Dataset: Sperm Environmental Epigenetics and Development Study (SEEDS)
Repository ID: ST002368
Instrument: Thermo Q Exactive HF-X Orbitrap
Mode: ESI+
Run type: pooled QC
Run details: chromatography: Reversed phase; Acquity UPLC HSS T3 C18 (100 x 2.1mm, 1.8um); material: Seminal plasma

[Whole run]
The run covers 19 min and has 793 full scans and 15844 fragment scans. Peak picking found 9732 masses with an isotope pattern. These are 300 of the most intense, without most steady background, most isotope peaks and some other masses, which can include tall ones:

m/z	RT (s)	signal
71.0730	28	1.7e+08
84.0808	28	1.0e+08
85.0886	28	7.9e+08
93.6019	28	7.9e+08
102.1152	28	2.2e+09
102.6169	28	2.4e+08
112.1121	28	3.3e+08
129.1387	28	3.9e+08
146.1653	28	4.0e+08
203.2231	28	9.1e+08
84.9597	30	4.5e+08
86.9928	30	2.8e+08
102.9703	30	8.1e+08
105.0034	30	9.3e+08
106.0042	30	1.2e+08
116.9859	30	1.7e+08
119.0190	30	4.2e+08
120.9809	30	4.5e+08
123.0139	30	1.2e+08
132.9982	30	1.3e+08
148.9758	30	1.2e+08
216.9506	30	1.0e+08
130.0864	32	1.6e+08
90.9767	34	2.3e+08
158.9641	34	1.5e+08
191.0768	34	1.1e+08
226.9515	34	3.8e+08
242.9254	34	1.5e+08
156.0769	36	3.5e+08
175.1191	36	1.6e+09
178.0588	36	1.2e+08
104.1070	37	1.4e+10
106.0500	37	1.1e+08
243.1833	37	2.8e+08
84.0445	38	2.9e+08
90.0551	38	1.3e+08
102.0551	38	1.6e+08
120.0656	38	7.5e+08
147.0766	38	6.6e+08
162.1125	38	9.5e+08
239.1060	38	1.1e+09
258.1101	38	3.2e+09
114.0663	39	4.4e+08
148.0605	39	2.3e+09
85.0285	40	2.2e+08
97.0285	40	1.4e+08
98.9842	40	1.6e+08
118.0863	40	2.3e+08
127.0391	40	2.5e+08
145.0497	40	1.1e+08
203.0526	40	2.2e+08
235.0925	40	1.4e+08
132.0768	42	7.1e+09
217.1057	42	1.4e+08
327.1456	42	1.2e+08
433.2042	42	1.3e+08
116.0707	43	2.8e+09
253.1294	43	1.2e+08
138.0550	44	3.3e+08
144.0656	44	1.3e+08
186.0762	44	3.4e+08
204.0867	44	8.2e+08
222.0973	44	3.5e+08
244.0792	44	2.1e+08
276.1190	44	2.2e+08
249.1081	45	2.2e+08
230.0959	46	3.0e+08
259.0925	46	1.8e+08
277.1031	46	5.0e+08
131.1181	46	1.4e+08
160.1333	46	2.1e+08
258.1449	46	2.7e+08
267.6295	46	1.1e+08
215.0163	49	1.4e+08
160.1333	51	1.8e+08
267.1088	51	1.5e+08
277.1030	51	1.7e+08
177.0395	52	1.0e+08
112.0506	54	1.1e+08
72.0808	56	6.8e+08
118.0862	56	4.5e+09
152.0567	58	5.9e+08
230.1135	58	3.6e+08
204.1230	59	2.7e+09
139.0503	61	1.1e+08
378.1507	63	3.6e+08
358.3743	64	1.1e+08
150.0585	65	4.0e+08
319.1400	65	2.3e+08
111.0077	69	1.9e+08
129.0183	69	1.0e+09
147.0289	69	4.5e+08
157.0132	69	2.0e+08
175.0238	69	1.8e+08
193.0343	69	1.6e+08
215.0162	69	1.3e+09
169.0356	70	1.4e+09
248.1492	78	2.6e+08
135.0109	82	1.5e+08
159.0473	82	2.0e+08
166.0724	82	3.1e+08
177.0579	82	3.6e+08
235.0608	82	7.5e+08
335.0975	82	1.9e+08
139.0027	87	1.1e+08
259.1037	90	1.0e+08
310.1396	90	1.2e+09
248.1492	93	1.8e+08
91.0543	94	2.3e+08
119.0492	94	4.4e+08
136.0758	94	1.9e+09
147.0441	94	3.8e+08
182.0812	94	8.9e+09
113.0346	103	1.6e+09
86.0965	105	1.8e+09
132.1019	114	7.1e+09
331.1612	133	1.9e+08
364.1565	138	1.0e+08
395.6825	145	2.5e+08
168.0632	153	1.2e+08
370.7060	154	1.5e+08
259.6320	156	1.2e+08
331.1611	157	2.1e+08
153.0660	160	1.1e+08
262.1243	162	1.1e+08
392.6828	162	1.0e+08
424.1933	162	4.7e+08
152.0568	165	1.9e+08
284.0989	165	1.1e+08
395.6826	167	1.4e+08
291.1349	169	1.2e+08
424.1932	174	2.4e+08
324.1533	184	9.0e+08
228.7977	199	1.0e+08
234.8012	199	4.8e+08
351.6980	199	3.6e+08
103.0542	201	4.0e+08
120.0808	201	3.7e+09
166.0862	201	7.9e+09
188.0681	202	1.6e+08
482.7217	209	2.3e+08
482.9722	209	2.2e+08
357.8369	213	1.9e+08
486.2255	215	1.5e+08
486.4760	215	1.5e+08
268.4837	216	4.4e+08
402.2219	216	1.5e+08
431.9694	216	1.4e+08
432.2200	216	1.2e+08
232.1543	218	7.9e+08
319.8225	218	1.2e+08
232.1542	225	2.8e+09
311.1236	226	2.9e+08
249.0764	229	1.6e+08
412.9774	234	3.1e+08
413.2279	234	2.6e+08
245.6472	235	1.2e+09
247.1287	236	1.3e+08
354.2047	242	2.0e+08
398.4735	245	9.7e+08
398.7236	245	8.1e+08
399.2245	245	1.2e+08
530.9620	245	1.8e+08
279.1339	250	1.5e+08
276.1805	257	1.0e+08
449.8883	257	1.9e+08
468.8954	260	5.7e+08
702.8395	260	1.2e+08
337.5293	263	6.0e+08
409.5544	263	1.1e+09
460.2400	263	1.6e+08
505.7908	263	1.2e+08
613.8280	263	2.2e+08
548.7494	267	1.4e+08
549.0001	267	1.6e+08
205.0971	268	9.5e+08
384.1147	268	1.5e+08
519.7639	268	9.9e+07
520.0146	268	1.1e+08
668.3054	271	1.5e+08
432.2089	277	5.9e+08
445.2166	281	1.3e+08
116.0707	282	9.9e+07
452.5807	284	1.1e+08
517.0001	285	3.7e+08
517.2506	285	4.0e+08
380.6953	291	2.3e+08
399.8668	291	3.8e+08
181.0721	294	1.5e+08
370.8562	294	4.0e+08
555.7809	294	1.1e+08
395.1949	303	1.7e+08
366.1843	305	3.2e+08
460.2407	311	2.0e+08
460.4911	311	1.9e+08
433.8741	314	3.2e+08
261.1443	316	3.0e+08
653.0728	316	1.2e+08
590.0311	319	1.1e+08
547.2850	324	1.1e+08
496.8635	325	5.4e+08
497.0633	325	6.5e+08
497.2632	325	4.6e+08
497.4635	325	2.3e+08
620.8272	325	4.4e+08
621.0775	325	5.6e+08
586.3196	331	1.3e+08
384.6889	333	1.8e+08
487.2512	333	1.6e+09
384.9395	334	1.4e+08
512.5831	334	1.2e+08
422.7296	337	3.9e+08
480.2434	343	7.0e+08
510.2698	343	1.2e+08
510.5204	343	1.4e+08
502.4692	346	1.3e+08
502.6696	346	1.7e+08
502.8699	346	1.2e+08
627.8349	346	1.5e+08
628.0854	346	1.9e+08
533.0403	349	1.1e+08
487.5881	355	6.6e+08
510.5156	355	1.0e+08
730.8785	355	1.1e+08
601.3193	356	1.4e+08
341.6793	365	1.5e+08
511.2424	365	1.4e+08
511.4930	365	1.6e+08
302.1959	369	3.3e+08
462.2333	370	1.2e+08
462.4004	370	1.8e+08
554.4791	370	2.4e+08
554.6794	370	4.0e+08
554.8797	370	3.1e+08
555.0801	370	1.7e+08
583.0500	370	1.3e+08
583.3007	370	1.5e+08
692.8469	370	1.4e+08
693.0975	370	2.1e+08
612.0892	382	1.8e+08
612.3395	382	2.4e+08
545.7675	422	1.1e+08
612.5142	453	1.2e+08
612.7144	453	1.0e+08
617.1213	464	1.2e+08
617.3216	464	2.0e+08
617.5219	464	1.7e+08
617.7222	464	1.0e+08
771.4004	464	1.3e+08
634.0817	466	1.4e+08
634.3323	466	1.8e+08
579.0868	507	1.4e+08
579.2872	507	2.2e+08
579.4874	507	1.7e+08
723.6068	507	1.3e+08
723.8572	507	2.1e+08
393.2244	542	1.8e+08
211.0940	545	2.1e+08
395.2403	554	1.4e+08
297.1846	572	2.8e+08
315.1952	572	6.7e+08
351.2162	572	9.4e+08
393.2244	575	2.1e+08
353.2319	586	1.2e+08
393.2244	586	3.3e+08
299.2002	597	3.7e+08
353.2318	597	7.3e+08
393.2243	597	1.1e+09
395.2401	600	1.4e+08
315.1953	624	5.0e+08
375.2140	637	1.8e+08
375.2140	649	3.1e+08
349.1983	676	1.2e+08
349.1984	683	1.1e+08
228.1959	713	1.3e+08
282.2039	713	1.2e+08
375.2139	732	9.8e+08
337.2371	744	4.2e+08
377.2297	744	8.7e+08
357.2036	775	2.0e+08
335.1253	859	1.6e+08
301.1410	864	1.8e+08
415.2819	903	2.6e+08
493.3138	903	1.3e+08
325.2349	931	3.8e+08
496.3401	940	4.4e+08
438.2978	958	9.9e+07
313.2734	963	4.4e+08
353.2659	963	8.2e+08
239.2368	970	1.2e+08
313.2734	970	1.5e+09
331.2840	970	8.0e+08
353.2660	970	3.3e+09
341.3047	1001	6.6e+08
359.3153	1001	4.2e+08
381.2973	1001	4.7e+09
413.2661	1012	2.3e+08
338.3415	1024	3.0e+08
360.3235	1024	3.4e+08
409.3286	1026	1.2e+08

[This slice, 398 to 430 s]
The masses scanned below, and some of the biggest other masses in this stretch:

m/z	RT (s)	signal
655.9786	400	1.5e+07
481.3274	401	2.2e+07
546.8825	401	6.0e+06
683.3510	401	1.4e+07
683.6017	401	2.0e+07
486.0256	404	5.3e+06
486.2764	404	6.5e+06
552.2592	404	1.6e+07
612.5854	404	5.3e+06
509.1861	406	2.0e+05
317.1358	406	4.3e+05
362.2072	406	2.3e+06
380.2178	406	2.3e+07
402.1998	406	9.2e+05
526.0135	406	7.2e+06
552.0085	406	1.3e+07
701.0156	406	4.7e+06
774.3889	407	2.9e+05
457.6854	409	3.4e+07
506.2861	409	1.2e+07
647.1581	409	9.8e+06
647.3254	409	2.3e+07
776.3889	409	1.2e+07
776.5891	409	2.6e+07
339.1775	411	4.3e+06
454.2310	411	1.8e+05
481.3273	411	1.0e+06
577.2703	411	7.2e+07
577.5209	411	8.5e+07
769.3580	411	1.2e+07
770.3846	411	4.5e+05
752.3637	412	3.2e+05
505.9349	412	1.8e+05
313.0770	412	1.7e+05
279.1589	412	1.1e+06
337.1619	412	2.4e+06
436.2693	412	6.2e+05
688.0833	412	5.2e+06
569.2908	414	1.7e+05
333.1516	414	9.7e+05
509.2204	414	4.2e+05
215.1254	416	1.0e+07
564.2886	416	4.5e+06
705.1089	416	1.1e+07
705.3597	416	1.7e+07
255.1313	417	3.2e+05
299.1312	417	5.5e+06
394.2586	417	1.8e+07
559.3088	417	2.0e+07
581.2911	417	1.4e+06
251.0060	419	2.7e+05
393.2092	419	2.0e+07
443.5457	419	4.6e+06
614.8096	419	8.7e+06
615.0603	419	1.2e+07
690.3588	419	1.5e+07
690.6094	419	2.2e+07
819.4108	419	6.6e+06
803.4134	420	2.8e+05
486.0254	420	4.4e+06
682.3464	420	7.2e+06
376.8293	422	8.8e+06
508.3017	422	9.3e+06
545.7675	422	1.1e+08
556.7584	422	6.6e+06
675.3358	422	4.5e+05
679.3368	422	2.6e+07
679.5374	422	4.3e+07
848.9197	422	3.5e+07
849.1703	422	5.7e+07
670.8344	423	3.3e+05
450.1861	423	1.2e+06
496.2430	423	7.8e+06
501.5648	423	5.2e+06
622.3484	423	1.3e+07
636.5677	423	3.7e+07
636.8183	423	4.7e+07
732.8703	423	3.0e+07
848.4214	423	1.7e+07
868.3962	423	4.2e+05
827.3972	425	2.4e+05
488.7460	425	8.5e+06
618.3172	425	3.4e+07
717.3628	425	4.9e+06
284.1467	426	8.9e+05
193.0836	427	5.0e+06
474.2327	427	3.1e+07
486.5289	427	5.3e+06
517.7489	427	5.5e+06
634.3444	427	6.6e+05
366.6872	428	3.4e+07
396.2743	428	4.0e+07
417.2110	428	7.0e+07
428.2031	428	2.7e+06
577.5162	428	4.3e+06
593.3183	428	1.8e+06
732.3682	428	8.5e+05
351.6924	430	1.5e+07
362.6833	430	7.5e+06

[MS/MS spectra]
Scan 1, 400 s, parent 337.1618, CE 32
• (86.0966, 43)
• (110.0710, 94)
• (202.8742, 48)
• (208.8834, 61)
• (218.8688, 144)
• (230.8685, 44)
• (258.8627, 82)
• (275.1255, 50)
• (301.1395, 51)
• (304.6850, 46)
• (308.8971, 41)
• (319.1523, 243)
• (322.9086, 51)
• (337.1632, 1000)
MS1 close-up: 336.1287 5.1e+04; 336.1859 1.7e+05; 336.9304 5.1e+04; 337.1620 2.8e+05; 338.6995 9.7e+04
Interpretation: Neutral losses: H2O to 319.1523. Small ions: 110.0710 C5H8N3+, 86.0966 C5H12N+. Commonly read as 110.0710 (histidine immonium), 86.0966 (leucine or isoleucine immonium), though other structures fit.

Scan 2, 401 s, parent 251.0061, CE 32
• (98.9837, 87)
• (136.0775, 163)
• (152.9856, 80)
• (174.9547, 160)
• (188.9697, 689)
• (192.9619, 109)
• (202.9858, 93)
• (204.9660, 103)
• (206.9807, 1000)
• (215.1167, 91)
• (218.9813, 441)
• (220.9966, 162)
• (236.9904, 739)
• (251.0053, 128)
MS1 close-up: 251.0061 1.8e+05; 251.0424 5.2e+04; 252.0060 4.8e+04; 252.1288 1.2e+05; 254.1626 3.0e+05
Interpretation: Reads as inorganic or metal-containing ion.

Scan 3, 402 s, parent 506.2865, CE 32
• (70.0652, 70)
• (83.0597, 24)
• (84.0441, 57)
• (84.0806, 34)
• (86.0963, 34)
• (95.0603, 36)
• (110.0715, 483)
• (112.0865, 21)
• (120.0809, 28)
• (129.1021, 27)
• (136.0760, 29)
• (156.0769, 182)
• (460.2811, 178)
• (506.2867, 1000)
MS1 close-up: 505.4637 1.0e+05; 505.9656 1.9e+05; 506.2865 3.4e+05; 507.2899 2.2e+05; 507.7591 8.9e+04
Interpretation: Neutral losses: CH2O2 to 460.2811. Small ions: 156.0769 C6H10N3O2+, 136.0760 C8H10NO+, 129.1021 C6H13N2O+, 120.0809 C8H10N+, 110.0715 C5H8N3+, 95.0603 C5H7N2+, 86.0963 C5H12N+, 84.0806 C5H10N+, 84.0441 C4H6NO+, 70.0652 C4H8N+. Commonly read as 110.0715 (histidine immonium), though other structures fit. The spectrum may be mixed.

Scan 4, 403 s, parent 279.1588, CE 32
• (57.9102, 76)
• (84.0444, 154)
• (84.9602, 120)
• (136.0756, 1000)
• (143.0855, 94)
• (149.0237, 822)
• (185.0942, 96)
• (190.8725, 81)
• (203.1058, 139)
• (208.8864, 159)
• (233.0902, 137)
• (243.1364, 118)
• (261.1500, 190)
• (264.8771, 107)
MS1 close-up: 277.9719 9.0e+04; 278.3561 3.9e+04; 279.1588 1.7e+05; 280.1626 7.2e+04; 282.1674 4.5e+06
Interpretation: Small ions: 143.0855 C11H11+, 84.0444 C4H6NO+. Commonly read as 84.0444 (glutamate or glutamine fragment), though other structures fit.

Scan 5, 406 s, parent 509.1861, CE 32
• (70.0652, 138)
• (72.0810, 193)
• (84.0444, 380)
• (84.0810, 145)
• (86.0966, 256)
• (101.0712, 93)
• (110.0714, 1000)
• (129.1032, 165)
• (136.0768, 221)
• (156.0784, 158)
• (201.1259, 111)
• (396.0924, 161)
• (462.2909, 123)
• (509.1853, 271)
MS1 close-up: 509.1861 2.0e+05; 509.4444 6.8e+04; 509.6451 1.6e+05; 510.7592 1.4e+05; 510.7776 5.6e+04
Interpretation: Ion formula probably C20H30N4NaO10+. Another ion of the same compound would help confirm this. The spectrum may be mixed.
Assigned peaks:
  m/z 70.0652 C4H8N+
  m/z 72.0810 C4H10N+
  m/z 84.0444 C4H6NO+
  m/z 84.0810 C5H10N+
  m/z 86.0966 C5H12N+
  m/z 101.0712 C4H9N2O+
  m/z 110.0714 C5H8N3+
  m/z 129.1032 C6H13N2O+
  m/z 136.0768 C8H10NO+
  m/z 156.0784 C9H11NNa+
  m/z 201.1259 C12H18NaO+
  m/z 396.0924 C17H18NO10+
  m/z 509.1853 C20H30N4NaO10+ (precursor)

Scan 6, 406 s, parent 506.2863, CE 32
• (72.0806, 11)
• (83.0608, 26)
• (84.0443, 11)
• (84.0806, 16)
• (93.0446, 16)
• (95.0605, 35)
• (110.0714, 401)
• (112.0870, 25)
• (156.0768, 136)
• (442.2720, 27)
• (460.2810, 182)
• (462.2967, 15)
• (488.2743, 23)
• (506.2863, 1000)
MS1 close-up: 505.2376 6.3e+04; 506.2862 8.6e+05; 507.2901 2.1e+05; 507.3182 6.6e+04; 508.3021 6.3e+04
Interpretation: Likely formula C26H39N3O7 ([M+H]+, ion C26H40N3O7+).
Assigned peaks:
  m/z 83.0608 C4H7N2+
  m/z 95.0605 C5H7N2+
  m/z 110.0714 C5H8N3+
  m/z 112.0870 C5H10N3+
  m/z 156.0768 C6H10N3O2+
  m/z 442.2720 C25H36N3O4+ (CH2O2 + H2O lost)
  m/z 460.2810 C25H38N3O5+ (CH2O2 lost)
  m/z 488.2743 C26H38N3O6+ (H2O lost)
  m/z 506.2863 C26H40N3O7+ (precursor)

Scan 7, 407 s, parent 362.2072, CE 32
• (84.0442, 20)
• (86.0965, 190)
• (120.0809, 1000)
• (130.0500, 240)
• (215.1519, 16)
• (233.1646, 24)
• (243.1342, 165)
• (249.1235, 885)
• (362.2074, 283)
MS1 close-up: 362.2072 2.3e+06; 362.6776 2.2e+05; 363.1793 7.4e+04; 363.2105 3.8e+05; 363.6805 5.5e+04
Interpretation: Ion formula probably C19H28N3O4+.
Assigned peaks:
  m/z 86.0965 C5H12N+
  m/z 120.0809 C8H10N+
  m/z 130.0500 C5H8NO3+
  m/z 243.1342 C11H19N2O4+ (C8H9N lost)
  m/z 249.1235 C13H17N2O3+ (C6H11NO lost)
  m/z 362.2074 C19H28N3O4+ (precursor)

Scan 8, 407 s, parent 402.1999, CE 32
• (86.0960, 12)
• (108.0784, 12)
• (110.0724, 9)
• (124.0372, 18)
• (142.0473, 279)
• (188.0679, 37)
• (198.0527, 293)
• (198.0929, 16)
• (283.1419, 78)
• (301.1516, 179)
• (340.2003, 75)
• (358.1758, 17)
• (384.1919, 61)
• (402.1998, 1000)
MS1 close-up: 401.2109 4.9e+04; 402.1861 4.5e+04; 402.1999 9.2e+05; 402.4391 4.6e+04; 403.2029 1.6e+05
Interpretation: Likely formula C19H29N3O5 ([M+Na]+, ion C19H29N3NaO5+).
Possible structures for C19H29N3O5 [M+Na]+ (probability):
  Leu-Phe-Thr, CC(C)CC(N)C(=O)NC(Cc1ccccc1)C(=O)NC(C(=O)O)C(C)O: 7%
  Ile-Phe-Thr, CCC(C)C(N)C(=O)NC(Cc1ccccc1)C(=O)NC(C(=O)O)C(C)O: 4%
  not listed: 89%
Assigned peaks:
  m/z 86.0960 C5H12N+
  m/z 124.0372 C4H7NNaO2+
  m/z 142.0473 C4H9NNaO3+
  m/z 188.0679 C9H11NNaO2+
  m/z 198.0527 C10H9NNaO2+
  m/z 283.1419 C15H20N2NaO2+ (C4H9NO3 lost)
  m/z 301.1516 C15H22N2NaO3+ (C4H7NO2 lost)
  m/z 340.2003 C18H27N3NaO2+ (CH2O3 lost)
  m/z 402.1998 C19H29N3NaO5+ (precursor)

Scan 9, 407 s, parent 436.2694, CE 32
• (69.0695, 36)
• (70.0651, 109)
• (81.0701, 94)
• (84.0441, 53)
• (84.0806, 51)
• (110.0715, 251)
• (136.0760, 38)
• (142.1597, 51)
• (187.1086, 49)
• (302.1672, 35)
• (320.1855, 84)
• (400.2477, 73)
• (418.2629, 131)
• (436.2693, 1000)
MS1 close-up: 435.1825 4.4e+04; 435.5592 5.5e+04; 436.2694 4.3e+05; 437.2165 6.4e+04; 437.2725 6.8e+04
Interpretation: Ion formula probably C24H38NO6+.
Possible structures for C24H37NO6 [M+H]+ (probability):
  CCC(CC1(C)CC(CC)C(C(CC)c2cc[n+](C)cc2C(=O)[O-])O1)C(O)CC(=O)O: 16%
  not listed: 84%
Assigned peaks:
  m/z 69.0695 C5H9+
  m/z 70.0651 C4H8N+
  m/z 81.0701 C6H9+
  m/z 84.0441 C4H6NO+
  m/z 84.0806 C5H10N+
  m/z 136.0760 C8H10NO+
  m/z 142.1597 C9H20N+
  m/z 302.1672 C22H22O+•
  m/z 320.1855 C18H26NO4+ (C6H12O2 lost)
  m/z 400.2477 C24H34NO4+ (2 H2O lost)
  m/z 436.2693 C24H38NO6+ (precursor)

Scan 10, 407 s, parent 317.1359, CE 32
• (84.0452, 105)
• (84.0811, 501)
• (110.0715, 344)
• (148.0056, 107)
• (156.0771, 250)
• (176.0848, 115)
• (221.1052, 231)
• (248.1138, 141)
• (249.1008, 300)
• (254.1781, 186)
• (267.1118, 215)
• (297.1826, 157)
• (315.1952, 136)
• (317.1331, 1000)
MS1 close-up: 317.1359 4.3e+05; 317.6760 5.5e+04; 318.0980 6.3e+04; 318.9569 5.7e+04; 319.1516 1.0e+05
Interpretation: Tentative formulas, best first: C14H17N6O3+ 0.67. If right, neutral C14H16N6O3, [M+H]+. If C14H17N6O3+: fragment formulas: 248.1138 C11H14N5O2+, 156.0771 C6H10N3O2+, 110.0715 C5H8N3+, 84.0811 C5H10N+, 84.0452 C4H6NO+.

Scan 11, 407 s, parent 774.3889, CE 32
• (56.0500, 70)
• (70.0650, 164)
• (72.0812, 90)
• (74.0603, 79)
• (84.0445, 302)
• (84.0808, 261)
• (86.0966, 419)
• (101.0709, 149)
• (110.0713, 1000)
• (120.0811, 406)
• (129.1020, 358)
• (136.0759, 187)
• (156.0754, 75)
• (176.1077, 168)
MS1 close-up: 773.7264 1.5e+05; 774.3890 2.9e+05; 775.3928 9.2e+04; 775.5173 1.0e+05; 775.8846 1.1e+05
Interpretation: Small ions: 136.0759 C8H10NO+, 129.1020 C6H13N2O+, 120.0811 C8H10N+, 110.0713 C5H8N3+, 101.0709 C4H9N2O+, 86.0966 C5H12N+, 84.0808 C5H10N+, 84.0445 C4H6NO+, 74.0603 C3H8NO+, 72.0812 C4H10N+, 70.0650 C4H8N+, 56.0500 C3H6N+. Commonly read as 136.0759 (tyrosine immonium), 120.0811 (phenylalanine immonium), 110.0713 (histidine immonium), though other structures fit.

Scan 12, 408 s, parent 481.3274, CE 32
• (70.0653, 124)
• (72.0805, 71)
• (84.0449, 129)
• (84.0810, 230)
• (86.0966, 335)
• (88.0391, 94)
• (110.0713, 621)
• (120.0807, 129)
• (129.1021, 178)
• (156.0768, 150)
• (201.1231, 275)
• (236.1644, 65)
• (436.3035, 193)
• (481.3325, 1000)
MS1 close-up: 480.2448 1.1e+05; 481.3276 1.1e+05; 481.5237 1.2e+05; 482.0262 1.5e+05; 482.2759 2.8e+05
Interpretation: Small ions: 156.0768 C6H10N3O2+, 129.1021 C6H13N2O+, 120.0807 C8H10N+, 110.0713 C5H8N3+, 88.0391 C3H6NO2+, 86.0966 C5H12N+, 84.0810 C5H10N+, 84.0449 C4H6NO+, 72.0805 C4H10N+, 70.0653 C4H8N+. Commonly read as 120.0807 (phenylalanine immonium), 110.0713 (histidine immonium), 86.0966 (leucine or isoleucine immonium), though other structures fit. The spectrum may be mixed.

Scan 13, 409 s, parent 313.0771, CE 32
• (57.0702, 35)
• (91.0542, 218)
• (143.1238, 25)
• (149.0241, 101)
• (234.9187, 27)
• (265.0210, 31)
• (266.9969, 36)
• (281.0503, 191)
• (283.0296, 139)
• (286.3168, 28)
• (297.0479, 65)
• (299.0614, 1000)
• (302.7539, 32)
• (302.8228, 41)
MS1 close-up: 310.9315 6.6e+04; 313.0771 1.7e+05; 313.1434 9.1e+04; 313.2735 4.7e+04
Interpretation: Small ions: 91.0542 C7H7+. Commonly read as 91.0542 (benzyl or tropylium), though other structures fit. The spectrum may be mixed.

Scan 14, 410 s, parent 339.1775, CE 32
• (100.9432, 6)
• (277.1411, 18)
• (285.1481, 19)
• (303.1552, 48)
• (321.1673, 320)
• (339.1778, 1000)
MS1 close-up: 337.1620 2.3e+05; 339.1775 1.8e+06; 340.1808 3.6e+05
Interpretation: Composition C16H28NaO6+; not identified further.
Possible structures for C16H28O6 [M+Na]+ (probability):
  CC(O)CCCC(O)C=CC1C(O)CC(O)C1CCC(=O)O: 20%
  2,3,4,5-tetranor-thromboxane B1, CCCCCC(O)C=CC1OC(O)CC(O)C1CCC(=O)O: 9%
  not listed: 71%
Assigned peaks:
  m/z 277.1411 C14H22NaO4+ (C2H6O2 lost)
  m/z 321.1673 C16H26NaO5+ (H2O lost)
  m/z 339.1778 C16H28NaO6+ (precursor)

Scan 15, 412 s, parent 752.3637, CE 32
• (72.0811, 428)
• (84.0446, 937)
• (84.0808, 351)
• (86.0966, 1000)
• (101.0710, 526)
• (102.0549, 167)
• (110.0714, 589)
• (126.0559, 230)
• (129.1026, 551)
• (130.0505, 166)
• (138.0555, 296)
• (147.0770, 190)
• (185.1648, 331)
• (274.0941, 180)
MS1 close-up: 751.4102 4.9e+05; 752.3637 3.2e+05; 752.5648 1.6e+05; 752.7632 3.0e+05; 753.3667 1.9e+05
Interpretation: Small ions: 147.0770 C5H11N2O3+, 138.0555 C7H8NO2+, 130.0505 C5H8NO3+, 129.1026 C6H13N2O+, 110.0714 C5H8N3+, 102.0549 C4H8NO2+, 101.0710 C4H9N2O+, 86.0966 C5H12N+, 84.0808 C5H10N+, 84.0446 C4H6NO+, 72.0811 C4H10N+. Commonly read as 110.0714 (histidine immonium), 86.0966 (leucine or isoleucine immonium), 84.0808 (lysine or pipecolate immonium), though other structures fit. The spectrum may be mixed.

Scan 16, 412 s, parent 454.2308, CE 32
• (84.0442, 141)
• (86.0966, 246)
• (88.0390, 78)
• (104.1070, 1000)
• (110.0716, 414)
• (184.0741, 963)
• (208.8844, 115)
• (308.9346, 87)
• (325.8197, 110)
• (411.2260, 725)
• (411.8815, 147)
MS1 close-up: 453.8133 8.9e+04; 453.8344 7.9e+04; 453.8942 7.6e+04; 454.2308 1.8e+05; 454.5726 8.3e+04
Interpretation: Neutral losses: HNCO to 411.2260. Small ions: 110.0716 C5H8N3+, 104.1070 C5H14NO+, 88.0390 C3H6NO2+, 86.0966 C5H12N+, 84.0442 C4H6NO+. Commonly read as 110.0716 (histidine immonium), 104.1070 (choline), though other structures fit. Tentative formulas, best first: C23H33N3NaO5+ 0.18. The spectrum may be mixed.

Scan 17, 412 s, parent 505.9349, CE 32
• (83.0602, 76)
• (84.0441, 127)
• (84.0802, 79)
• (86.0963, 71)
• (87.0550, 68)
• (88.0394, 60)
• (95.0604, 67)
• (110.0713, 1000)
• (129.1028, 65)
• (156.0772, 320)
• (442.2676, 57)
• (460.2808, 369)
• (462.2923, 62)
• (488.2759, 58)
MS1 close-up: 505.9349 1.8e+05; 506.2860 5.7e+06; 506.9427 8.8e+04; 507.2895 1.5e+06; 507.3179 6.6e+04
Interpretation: Small ions: 156.0772 C6H10N3O2+, 129.1028 C6H13N2O+, 110.0713 C5H8N3+, 95.0604 C5H7N2+, 88.0394 C3H6NO2+, 87.0550 C3H7N2O+, 86.0963 C5H12N+, 84.0802 C5H10N+, 84.0441 C4H6NO+, 83.0602 C4H7N2+. Commonly read as 110.0713 (histidine immonium), though other structures fit. The spectrum may be mixed.

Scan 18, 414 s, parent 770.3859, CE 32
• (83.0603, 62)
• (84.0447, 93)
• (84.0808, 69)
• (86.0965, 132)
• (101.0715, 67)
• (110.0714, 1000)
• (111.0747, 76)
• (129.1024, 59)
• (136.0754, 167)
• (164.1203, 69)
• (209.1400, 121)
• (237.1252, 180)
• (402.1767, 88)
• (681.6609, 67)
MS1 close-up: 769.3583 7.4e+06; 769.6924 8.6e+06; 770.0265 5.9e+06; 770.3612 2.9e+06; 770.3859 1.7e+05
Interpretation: Small ions: 136.0754 C8H10NO+, 129.1024 C6H13N2O+, 110.0714 C5H8N3+, 101.0715 C4H9N2O+, 86.0965 C5H12N+, 84.0808 C5H10N+, 84.0447 C4H6NO+, 83.0603 C4H7N2+. Commonly read as 136.0754 (tyrosine immonium), 110.0714 (histidine immonium), though other structures fit. The spectrum may be mixed.

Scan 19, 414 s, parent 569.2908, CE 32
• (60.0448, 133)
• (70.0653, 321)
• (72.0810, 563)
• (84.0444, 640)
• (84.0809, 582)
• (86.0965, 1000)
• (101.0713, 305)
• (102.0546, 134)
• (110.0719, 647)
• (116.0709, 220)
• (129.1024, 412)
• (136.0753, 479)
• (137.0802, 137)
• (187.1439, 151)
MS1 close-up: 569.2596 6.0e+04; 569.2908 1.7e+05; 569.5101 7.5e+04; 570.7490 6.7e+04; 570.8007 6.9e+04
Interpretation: Small ions: 129.1024 C6H13N2O+, 116.0709 C5H10NO2+, 102.0546 C4H8NO2+, 101.0713 C4H9N2O+, 86.0965 C5H12N+, 84.0809 C5H10N+, 84.0444 C4H6NO+, 72.0810 C4H10N+, 70.0653 C4H8N+, 60.0448 C2H6NO+. Commonly read as 86.0965 (leucine or isoleucine immonium), 84.0809 (lysine or pipecolate immonium), 84.0444 (glutamate or glutamine fragment), though other structures fit. Tentative formulas, best first: C23H42N6NaO9+ 0.15. The spectrum may be mixed.

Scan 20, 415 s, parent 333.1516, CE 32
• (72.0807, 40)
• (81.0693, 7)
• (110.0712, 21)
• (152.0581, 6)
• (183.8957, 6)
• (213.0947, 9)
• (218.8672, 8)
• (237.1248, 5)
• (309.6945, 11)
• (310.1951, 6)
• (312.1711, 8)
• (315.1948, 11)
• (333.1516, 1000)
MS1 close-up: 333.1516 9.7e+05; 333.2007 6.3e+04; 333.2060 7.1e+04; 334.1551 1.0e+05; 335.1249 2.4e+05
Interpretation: Small ions: 110.0712 C5H8N3+, 72.0807 C4H10N+. Commonly read as 110.0712 (histidine immonium), though other structures fit. Tentative formulas, best first: C11H21N6O6+ 0.18.

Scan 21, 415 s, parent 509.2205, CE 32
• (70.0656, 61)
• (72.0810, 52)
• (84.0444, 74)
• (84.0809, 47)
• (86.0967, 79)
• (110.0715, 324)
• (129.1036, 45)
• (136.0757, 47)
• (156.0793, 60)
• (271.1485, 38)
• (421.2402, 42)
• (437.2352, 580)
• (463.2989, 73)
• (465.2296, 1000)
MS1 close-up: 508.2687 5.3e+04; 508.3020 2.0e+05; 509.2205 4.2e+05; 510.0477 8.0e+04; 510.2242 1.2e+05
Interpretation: Small ions: 110.0715 C5H8N3+, 86.0967 C5H12N+, 84.0444 C4H6NO+, 72.0810 C4H10N+, 70.0656 C4H8N+. Commonly read as 110.0715 (histidine immonium), though other structures fit.

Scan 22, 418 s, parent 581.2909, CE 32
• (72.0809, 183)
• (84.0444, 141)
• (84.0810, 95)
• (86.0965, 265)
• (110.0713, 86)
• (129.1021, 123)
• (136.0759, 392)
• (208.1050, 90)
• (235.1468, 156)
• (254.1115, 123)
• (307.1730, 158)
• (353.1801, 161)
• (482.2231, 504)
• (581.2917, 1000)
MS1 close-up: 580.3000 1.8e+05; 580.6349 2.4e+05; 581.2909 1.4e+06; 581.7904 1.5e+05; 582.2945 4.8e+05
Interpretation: Likely formula C24H42N6O9 ([M+Na]+, ion C24H42N6NaO9+). Class: Carboxylic acids and derivatives. A better scan would help confirm this.
Possible structures for C24H42N6O9 [M+Na]+ (probability):
  CC(C)C(NC(=O)C(CCC(=O)O)NC(=O)C(NC(=O)C(NC(=O)C(N)CC(N)=O)C(C)C)C(C)C)C(=O)O (in silico): 16%
  not listed: 84%
Assigned peaks:
  m/z 72.0809 C4H10N+
  m/z 84.0444 C4H6NO+
  m/z 84.0810 C5H10N+
  m/z 86.0965 C5H12N+
  m/z 110.0713 C5H8N3+
  m/z 129.1021 C6H13N2O+
  m/z 136.0759 C8H10NO+
  m/z 254.1115 C9H17N3NaO4+
  m/z 307.1730 C10H23N6O5+
  m/z 581.2917 C24H42N6NaO9+ (precursor)

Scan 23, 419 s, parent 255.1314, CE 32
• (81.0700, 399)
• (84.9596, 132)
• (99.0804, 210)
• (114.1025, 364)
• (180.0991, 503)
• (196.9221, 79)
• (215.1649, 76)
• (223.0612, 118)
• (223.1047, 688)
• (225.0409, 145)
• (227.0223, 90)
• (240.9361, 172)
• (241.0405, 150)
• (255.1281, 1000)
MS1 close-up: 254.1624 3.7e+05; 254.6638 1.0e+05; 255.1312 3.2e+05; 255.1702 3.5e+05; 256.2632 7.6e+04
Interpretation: Neutral losses: CH4O to 223.1047, C2H5NO2 to 180.0991. Small ions: 114.1025 C5H12N3+, 99.0804 C6H11O+, 81.0700 C6H9+. The spectrum may be mixed.

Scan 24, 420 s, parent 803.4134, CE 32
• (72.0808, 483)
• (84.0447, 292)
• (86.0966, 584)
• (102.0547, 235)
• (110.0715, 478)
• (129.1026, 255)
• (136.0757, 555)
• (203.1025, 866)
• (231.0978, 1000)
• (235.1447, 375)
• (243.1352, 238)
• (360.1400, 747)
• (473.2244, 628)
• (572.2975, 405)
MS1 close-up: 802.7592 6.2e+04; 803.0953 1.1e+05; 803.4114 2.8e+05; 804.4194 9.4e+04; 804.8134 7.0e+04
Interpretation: Small ions: 136.0757 C8H10NO+, 129.1026 C6H13N2O+, 110.0715 C5H8N3+, 102.0547 C4H8NO2+, 86.0966 C5H12N+, 84.0447 C4H6NO+, 72.0808 C4H10N+. Commonly read as 136.0757 (tyrosine immonium), 110.0715 (histidine immonium), 86.0966 (leucine or isoleucine immonium), though other structures fit.

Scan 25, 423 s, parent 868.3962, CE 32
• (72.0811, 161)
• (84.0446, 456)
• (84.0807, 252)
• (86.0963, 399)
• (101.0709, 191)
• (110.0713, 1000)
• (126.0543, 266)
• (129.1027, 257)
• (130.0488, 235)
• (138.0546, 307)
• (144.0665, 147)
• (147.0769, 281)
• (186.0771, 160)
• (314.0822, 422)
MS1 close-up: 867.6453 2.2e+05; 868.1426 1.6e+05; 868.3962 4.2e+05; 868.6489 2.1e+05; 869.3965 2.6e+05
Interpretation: Small ions: 147.0769 C5H11N2O3+, 129.1027 C6H13N2O+, 110.0713 C5H8N3+, 101.0709 C4H9N2O+, 86.0963 C5H12N+, 84.0807 C5H10N+, 84.0446 C4H6NO+, 72.0811 C4H10N+. Commonly read as 110.0713 (histidine immonium), 86.0963 (leucine or isoleucine immonium), 84.0807 (lysine or pipecolate immonium), though other structures fit. The spectrum may be mixed.

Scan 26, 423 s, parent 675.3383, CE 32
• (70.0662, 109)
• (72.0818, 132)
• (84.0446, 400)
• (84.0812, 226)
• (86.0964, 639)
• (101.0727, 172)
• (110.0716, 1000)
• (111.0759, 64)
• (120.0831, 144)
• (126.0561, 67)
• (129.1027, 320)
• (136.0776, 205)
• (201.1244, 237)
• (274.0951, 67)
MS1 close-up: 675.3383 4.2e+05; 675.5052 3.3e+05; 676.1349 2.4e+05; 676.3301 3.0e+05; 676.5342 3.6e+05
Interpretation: Small ions: 129.1027 C6H13N2O+, 110.0716 C5H8N3+, 86.0964 C5H12N+, 84.0812 C5H10N+, 84.0446 C4H6NO+. Commonly read as 110.0716 (histidine immonium), 86.0964 (leucine or isoleucine immonium), 84.0812 (lysine or pipecolate immonium), though other structures fit. The spectrum may be mixed.

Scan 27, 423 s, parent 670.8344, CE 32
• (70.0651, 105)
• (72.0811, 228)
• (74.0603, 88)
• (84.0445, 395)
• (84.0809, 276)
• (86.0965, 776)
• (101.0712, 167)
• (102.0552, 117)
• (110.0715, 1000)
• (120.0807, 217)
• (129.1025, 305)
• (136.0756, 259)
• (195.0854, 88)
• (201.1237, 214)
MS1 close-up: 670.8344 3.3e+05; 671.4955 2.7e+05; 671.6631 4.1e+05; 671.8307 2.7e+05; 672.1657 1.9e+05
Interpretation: Small ions: 136.0756 C8H10NO+, 129.1025 C6H13N2O+, 120.0807 C8H10N+, 110.0715 C5H8N3+, 102.0552 C4H8NO2+, 101.0712 C4H9N2O+, 86.0965 C5H12N+, 84.0809 C5H10N+, 84.0445 C4H6NO+, 74.0603 C3H8NO+, 72.0811 C4H10N+, 70.0651 C4H8N+. Commonly read as 136.0756 (tyrosine immonium), 120.0807 (phenylalanine immonium), 110.0715 (histidine immonium), though other structures fit. The spectrum may be mixed.

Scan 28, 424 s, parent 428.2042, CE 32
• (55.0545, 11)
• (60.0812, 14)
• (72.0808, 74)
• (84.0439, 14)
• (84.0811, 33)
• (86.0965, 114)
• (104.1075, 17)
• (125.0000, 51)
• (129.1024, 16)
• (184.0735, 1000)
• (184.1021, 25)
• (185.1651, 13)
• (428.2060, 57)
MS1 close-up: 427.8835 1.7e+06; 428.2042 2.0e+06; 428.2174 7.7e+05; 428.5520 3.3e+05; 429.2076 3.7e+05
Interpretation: Tentatively the lipid LPC 9:1;O2 (C17H34NO9P, [M+H]+). The spectrum may be mixed.
Assigned peaks:
  m/z 72.0808 C4H10N+
  m/z 86.0965 C5H12N+
  m/z 125.0000 C2H6O4P+
  m/z 184.0735 C5H15NO4P+
  m/z 428.2060 C17H35NO9P+ (precursor)

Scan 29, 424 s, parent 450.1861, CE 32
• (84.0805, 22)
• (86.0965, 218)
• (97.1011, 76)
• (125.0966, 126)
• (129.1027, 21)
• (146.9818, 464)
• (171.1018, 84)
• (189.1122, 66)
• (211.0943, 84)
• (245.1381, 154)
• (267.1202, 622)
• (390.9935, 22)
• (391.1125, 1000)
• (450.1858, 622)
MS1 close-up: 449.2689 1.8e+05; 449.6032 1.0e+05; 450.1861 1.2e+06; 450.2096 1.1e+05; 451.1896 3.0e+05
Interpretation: Probably LPC 9:1;O2, C17H34NO9P, as [M+Na]+.
Assigned peaks:
  m/z 86.0965 C5H12N+
  m/z 97.1011 C7H13+
  m/z 125.0966 C8H13O+
  m/z 146.9818 C2H5NaO4P+
  m/z 171.1018 C9H15O3+
  m/z 189.1122 C9H17O4+
  m/z 211.0943 C9H16NaO4+
  m/z 245.1381 C12H21O5+
  m/z 267.1202 C12H20NaO5+ (C5H14NO4P lost)
  m/z 391.1125 C14H25NaO9P+ (C3H9N lost)
  m/z 450.1858 C17H34NNaO9P+ (precursor)

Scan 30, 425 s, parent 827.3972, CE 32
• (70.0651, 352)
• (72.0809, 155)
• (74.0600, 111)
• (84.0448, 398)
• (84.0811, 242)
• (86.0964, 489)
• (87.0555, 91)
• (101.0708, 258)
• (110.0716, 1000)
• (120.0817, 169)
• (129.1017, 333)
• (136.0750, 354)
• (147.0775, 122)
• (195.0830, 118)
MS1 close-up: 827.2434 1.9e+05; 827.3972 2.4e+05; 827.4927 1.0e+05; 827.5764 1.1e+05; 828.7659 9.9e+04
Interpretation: Small ions: 110.0716 C5H8N3+, 101.0708 C4H9N2O+, 87.0555 C3H7N2O+, 86.0964 C5H12N+, 84.0811 C5H10N+, 84.0448 C4H6NO+, 74.0600 C3H8NO+, 72.0809 C4H10N+, 70.0651 C4H8N+. Commonly read as 110.0716 (histidine immonium), 86.0964 (leucine or isoleucine immonium), 84.0811 (lysine or pipecolate immonium), though other structures fit. The spectrum may be mixed.

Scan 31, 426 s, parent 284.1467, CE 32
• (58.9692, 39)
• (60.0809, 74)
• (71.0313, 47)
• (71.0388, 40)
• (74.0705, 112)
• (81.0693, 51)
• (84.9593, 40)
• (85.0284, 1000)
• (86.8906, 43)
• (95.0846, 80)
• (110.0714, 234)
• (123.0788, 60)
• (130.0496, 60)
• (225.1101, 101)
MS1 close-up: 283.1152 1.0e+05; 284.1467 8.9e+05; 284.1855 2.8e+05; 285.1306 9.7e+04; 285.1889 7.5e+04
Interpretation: Small ions: 130.0496 C5H8NO3+, 110.0714 C5H8N3+, 85.0284 C4H5O2+, 60.0809 C3H10N+. Commonly read as 110.0714 (histidine immonium), 85.0284 (the acylcarnitine marker), though other structures fit.

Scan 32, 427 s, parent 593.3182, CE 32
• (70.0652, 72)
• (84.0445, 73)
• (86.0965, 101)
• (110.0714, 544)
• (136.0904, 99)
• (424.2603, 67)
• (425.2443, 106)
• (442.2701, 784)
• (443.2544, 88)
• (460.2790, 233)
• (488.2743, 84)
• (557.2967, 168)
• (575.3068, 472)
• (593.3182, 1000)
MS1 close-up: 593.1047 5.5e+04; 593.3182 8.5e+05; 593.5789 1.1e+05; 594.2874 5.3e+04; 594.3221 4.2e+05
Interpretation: Neutral losses: H2O to 575.3068, 2 H2O to 557.2967. Tentative formulas, best first: C29H45N4O9+ 0.52. If right, neutral C29H44N4O9, [M+H]+. If C29H45N4O9+: peaks explained: 575.3068 C29H43N4O8+, 557.2967 C29H41N4O7+, 488.2743 C26H38N3O6+, 443.2544 C25H35N2O5+, 442.2701 C25H36N3O4+, 425.2443 C25H33N2O4+, 424.2603 C25H34N3O3+, 110.0714 C5H8N3+, 86.0965 C5H12N+, 84.0445 C4H6NO+, 70.0652 C4H8N+.

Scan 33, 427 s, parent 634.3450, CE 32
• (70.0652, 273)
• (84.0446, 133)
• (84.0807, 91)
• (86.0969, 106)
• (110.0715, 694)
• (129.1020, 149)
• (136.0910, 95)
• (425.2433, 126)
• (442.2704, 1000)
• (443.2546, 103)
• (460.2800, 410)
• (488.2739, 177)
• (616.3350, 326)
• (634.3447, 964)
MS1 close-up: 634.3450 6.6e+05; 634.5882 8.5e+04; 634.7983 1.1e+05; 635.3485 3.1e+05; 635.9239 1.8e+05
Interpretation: Neutral losses: H2O to 616.3350. Tentative formulas, best first: C34H49N3NaO7+ 0.63; C31H48N5O9+ 0.18. If right, neutral C34H49N3O7, [M+Na]+. If C34H49N3NaO7+: fragments: 616.3350 C34H47N3NaO6+, 488.2739 C24H39N3NaO6+, 425.2433 C25H33N2O4+, 129.1020 C6H13N2O+, 110.0715 C5H8N3+, 86.0969 C5H12N+, 84.0807 C5H10N+, 84.0446 C4H6NO+, 70.0652 C4H8N+.

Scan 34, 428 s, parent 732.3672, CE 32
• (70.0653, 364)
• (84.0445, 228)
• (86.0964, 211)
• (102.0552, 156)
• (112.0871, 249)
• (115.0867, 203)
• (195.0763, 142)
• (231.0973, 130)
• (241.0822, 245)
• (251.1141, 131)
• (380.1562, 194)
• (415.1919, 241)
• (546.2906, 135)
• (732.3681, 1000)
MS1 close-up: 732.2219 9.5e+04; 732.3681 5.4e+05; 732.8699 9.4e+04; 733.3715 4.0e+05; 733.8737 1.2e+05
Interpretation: Small ions: 115.0867 C5H11N2O+, 112.0871 C5H10N3+, 102.0552 C4H8NO2+, 86.0964 C5H12N+, 84.0445 C4H6NO+, 70.0653 C4H8N+. Commonly read as 86.0964 (leucine or isoleucine immonium), 84.0445 (glutamate or glutamine fragment), 70.0653 (proline immonium), though other structures fit.

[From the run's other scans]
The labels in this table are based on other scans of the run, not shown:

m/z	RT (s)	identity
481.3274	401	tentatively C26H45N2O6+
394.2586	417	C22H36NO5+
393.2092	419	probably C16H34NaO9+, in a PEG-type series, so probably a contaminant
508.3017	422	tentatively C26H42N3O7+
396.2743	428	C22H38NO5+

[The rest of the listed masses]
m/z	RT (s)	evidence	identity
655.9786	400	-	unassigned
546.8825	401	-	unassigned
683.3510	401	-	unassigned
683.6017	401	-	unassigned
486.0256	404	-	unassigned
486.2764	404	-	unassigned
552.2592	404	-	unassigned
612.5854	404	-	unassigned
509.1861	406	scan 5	tentatively C20H30N4NaO10+ (the spectrum may be mixed)
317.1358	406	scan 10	unassigned
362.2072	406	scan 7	tentatively C19H28N3O4+
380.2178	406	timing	probably [M+H]+ of the molecule that gives 402.1998 (C19H29N3O5)
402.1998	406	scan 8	probably C19H29N3O5 [M+Na]+
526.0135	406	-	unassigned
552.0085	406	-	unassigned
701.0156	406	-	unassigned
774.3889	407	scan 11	unassigned
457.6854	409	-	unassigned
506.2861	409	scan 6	probably C26H39N3O7 [M+H]+
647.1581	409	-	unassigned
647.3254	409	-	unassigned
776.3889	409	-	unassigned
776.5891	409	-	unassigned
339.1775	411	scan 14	C16H28NaO6+
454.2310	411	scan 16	unassigned
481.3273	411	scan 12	unassigned
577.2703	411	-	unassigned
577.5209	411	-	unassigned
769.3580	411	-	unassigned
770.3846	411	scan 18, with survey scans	probably an isotope peak of 768.3845
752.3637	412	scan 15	unassigned
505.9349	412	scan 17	unassigned
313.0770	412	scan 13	unassigned
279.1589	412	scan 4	unassigned
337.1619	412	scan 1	unassigned
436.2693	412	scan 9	tentatively C24H38NO6+
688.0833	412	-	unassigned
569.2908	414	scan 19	unassigned
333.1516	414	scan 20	unassigned
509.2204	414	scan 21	unassigned
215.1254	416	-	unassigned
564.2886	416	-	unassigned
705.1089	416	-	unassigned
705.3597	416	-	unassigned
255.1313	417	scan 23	unassigned
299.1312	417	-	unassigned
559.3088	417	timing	probably [M+H]+ of the molecule that gives 581.2911 (C24H42N6O9)
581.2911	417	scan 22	probably C24H42N6O9 [M+Na]+
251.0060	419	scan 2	probably an inorganic or metal-containing ion
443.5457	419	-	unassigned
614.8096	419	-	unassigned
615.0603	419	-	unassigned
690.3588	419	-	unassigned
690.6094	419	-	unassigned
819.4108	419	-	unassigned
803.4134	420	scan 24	unassigned
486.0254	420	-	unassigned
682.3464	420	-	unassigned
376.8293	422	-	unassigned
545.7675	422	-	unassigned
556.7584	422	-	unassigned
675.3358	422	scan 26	unassigned
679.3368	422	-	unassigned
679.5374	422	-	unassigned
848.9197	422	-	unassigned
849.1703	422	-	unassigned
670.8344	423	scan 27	unassigned
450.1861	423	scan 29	likely LPC 9:1;O2, C17H34NO9P [M+Na]+
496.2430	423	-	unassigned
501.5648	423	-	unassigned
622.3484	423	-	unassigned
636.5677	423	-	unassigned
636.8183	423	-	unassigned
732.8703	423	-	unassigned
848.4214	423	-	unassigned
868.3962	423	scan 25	unassigned
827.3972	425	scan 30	unassigned
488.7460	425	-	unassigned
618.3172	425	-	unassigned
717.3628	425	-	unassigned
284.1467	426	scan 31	unassigned
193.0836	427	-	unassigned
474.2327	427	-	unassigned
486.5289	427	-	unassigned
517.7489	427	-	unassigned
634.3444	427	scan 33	unassigned
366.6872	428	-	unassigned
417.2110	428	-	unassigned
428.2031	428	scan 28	tentatively LPC 9:1;O2, C17H34NO9P [M+H]+ (the spectrum may be mixed)
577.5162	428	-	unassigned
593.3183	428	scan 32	unassigned
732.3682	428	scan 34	unassigned
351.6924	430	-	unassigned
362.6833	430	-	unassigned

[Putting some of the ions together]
- At 406 s, 2 masses probably come from one molecule, C19H29N3O5: 402.1998 [M+Na]+ and 380.2178 [M+H]+.
- At 417 s, 2 masses probably come from one molecule, C24H42N6O9: 581.2911 [M+Na]+ and 559.3088 [M+H]+.